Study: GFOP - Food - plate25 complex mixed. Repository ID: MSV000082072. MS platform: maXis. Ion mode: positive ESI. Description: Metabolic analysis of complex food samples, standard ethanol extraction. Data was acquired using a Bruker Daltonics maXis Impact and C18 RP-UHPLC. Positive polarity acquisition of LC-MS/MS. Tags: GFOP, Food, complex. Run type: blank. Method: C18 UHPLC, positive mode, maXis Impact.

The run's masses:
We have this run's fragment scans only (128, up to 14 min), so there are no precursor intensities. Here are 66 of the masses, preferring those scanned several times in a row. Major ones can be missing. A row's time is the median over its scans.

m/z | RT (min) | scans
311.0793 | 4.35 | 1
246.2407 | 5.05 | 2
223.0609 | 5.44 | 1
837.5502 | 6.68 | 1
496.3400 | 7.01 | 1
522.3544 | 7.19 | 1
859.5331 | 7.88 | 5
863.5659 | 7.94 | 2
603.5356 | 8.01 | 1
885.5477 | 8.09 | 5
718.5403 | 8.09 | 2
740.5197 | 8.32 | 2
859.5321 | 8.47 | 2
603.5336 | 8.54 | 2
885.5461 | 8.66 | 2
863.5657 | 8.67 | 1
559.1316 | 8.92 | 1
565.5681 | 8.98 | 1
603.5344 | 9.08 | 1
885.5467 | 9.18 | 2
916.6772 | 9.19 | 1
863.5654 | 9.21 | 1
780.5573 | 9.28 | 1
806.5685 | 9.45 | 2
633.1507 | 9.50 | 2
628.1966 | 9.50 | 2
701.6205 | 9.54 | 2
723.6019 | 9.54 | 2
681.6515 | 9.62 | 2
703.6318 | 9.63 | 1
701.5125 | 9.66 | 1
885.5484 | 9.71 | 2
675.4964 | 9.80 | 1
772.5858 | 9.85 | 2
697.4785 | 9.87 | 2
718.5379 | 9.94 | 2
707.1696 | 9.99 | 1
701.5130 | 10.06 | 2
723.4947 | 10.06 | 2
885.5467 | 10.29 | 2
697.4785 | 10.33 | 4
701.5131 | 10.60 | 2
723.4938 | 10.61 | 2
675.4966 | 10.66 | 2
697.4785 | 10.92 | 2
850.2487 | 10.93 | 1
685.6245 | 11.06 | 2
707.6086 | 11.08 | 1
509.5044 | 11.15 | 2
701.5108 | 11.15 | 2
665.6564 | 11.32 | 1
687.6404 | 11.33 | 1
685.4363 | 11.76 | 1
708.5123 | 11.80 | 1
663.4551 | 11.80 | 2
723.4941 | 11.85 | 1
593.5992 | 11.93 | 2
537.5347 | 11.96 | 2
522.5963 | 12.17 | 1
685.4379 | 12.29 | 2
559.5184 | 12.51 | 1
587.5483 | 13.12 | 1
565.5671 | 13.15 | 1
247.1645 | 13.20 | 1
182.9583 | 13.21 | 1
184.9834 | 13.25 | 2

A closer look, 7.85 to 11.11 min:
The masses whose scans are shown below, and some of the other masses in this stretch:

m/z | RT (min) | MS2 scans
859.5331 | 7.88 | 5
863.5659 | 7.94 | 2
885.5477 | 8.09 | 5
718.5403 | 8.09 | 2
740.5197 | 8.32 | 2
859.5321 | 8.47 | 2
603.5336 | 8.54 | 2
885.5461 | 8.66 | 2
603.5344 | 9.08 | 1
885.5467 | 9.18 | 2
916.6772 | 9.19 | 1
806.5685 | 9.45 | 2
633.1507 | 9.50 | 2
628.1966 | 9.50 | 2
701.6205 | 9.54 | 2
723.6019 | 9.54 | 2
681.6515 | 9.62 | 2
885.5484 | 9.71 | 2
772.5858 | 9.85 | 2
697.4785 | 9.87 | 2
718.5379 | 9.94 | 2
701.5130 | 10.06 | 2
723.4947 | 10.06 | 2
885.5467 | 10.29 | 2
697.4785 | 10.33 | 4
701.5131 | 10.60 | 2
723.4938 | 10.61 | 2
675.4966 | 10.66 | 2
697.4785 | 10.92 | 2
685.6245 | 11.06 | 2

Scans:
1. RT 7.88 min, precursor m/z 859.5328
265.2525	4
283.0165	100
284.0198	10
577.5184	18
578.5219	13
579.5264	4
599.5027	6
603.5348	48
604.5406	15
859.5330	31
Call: Ion formula probably C43H81NaO13P+.

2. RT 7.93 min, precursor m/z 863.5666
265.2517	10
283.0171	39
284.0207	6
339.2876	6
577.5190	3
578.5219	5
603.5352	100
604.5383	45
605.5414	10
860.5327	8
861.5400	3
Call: C45H84O13P+; most likely C45H83O13P as [M+H]+. No structure assigned.
Peak formulas, by exact mass:
339.2876 C21H39O3+
603.5352 C39H71O4+

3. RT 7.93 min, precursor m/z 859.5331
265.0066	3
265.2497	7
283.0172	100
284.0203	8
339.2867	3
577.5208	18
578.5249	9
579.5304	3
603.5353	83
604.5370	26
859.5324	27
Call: Ion formula probably C43H81NaO13P+.
Peak formulas, by exact mass:
283.0172 C6H13NaO9P+
577.5208 C37H69O4+
603.5353 C39H71O4+
859.5324 C43H81NaO13P+ (precursor)

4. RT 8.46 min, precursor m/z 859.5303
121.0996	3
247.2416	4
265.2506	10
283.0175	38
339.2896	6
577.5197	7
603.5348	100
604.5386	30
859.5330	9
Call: Ion formula probably C43H81NaO13P+.
Peak formulas, by exact mass:
283.0175 C6H13NaO9P+
339.2896 C21H39O3+
577.5197 C37H69O4+
859.5330 C43H81NaO13P+ (precursor)

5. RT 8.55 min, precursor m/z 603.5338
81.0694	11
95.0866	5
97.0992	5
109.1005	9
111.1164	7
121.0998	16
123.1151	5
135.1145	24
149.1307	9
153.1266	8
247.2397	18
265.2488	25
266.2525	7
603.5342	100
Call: By mass alone: 111.1164 C8H15+, 109.1005 C8H13+, 81.0694 C6H9+.

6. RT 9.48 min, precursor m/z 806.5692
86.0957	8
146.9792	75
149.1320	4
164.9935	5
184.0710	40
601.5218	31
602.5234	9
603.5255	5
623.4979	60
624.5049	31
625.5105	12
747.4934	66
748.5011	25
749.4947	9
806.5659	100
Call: Ion formula probably C44H82NNaO8P+.
Peak formulas, by exact mass:
86.0957 C5H12N+
149.1320 C11H17+
624.5049 C35H72NNaO4P+ (loss of C9H10O4)
747.4934 C41H73NaO8P+ (loss of C3H9N)
748.5011 C41H74NaO8P+•
749.4947 C40H73NNaO8P+•
806.5659 C44H82NNaO8P+ (precursor)

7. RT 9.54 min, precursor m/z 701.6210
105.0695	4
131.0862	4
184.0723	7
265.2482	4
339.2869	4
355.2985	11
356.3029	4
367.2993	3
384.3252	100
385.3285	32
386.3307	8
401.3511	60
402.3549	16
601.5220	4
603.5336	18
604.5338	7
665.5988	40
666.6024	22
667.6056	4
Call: Ion formula probably C44H81N2O4+.
Peak formulas, by exact mass:
105.0695 C8H9+
355.2985 C25H39O+
384.3252 C26H42NO+
401.3511 C26H45N2O+
603.5336 C39H71O4+ (loss of C5H10N2)
665.5988 C44H77N2O2+ (loss of 2 H2O)
666.6024 C44H78N2O2+•
Structure candidates for C44H80N2O4 [M+H]+, most likely first:
CCCCCCC(O)CCCCCCCCCCC(=O)NCc1cccc(CNC(=O)CCCCCCCCCCC(O)CCCCCC)c1, p=0.28
CCCCCCC(O)CCCCCCCCCCC(=O)NCc1ccc(CNC(=O)CCCCCCCCCCC(O)CCCCCC)cc1, p=0.17
CCCCCCCC(O)CCCCCCCCCC(=O)NCc1cccc(CNC(=O)CCCCCCCCCC(O)CCCCCCC)c1, p=0.03
none of these, p=0.52

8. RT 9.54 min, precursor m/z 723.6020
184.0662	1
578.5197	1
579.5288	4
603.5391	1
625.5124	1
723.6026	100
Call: Ion formula probably C44H80N2NaO4+. This ion alone may not settle the call.
Peak formulas, by exact mass:
579.5288 C35H72NaO4+ (loss of C9H8N2)
603.5391 C36H72N2NaO3+ (loss of C8H8O)
625.5124 C39H70NaO4+ (loss of C5H10N2)
723.6026 C44H80N2NaO4+ (precursor)

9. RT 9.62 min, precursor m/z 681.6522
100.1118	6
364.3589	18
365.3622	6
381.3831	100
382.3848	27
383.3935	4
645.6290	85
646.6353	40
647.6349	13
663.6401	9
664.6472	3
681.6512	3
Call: [M+H]+ of C42H84N2O4; a weak lead is CCCCCCC(O)CCCCCCCCCCC(=O)NCCCCCCNC(=O)CCCCCCCCCCC(O)CCCCCC or something close to it.
Peak formulas, by exact mass:
100.1118 C6H14N+
364.3589 C24H46NO+
381.3831 C24H49N2O+
645.6290 C42H81N2O2+ (loss of 2 H2O)
663.6401 C42H83N2O3+ (loss of H2O)
681.6512 C42H85N2O4+ (precursor)

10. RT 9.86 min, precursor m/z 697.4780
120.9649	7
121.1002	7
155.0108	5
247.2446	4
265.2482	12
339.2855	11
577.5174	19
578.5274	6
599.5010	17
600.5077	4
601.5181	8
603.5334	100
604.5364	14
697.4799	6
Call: Ion formula probably C37H71NaO8P+. Some main peaks are unassigned, so the spectrum may be mixed.

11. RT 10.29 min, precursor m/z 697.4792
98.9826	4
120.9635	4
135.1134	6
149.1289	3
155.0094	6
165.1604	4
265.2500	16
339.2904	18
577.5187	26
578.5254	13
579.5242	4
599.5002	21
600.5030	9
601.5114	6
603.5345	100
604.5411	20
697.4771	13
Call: Ion formula probably C37H71NaO8P+. Some main peaks are unassigned, so the spectrum may be mixed.

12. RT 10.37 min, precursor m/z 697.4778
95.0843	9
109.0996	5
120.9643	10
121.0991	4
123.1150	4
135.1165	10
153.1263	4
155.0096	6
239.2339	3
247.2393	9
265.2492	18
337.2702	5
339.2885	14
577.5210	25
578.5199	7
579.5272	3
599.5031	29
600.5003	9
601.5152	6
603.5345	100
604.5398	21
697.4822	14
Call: Ion formula probably C37H71NaO8P+. Some main peaks are unassigned, so the spectrum may be mixed.

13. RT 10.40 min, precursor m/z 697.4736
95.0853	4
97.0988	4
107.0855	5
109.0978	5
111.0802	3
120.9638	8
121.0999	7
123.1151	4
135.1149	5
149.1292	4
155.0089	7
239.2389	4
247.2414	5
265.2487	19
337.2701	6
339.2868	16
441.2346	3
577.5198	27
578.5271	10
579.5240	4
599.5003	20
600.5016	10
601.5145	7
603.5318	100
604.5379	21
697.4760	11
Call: Ion formula probably C37H71NaO8P+. Some main peaks are unassigned, so the spectrum may be mixed.

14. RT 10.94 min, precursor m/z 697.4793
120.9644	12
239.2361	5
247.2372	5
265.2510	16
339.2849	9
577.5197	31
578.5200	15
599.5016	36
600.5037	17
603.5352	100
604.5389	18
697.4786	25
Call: Ion formula probably C39H70O8P+. The call may need more than this one scan. Some main peaks are unassigned, so the spectrum may be mixed.

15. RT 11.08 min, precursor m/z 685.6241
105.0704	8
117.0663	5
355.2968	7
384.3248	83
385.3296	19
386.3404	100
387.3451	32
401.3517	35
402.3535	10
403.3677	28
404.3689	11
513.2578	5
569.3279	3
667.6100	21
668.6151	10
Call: Ion formula probably C44H81N2O3+.
Peak formulas, by exact mass:
105.0704 C8H9+
117.0663 C4H9N2O2+
384.3248 C26H42NO+
386.3404 C26H44NO+
401.3517 C26H45N2O+
403.3677 C26H47N2O+
667.6100 C44H79N2O2+ (loss of H2O)
Structure candidates for C44H80N2O3 [M+H]+, most likely first:
CCCCCCCCCCCCCCCCCC(=O)NCc1cccc(CNC(=O)CCCCCCCCCCC(O)CCCCCC)c1, p=0.26
none of these, p=0.74

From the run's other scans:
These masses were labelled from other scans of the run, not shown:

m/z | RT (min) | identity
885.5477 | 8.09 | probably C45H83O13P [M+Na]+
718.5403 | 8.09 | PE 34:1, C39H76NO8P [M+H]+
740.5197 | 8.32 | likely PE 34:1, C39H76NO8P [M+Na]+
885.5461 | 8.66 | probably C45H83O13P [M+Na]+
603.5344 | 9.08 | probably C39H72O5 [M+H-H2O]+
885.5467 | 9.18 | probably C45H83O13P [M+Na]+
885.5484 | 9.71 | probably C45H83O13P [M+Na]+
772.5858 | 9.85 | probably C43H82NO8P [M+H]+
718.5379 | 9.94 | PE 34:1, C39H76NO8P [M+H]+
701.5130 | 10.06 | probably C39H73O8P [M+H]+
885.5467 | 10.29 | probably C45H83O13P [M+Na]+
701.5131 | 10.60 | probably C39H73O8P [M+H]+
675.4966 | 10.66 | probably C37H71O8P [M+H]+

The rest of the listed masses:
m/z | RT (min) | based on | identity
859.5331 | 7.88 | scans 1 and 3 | tentatively C43H81NaO13P+
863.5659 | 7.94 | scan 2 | probably C45H83O13P [M+H]+
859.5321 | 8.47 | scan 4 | tentatively C43H81NaO13P+
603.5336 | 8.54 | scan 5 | unknown
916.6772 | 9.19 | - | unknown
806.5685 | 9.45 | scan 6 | tentatively C44H82NNaO8P+
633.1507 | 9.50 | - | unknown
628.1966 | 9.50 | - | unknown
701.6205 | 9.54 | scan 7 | tentatively C44H81N2O4+
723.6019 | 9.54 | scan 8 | tentatively C44H80N2NaO4+
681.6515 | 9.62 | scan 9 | tentatively CCCCCCC(O)CCCCCCCCCCC(=O)NCCCCCCNC(=O)CCCCCCCCCCC(O)CCCCCC or an isomer, C42H84N2O4 [M+H]+, usually a lab contaminant
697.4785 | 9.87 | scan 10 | tentatively C37H71NaO8P+ (the spectrum may be mixed)
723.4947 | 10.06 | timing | probably [M+Na]+ of the molecule that gives 701.5130 (C39H73O8P)
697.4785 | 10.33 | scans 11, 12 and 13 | tentatively C37H71NaO8P+ (the spectrum may be mixed)
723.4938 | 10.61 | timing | probably [M+Na]+ of the molecule that gives 701.5131 (C39H73O8P)
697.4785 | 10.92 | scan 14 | tentatively C39H70O8P+ (the spectrum may be mixed)
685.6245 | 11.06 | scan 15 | tentatively C44H81N2O3+

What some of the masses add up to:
- At 10.06 min, 2 masses probably come from one molecule, C39H73O8P: 701.5130 [M+H]+ and 723.4947 [M+Na]+.
- At 10.60 min, 2 masses probably come from one molecule, C39H73O8P: 701.5131 [M+H]+ and 723.4938 [M+Na]+.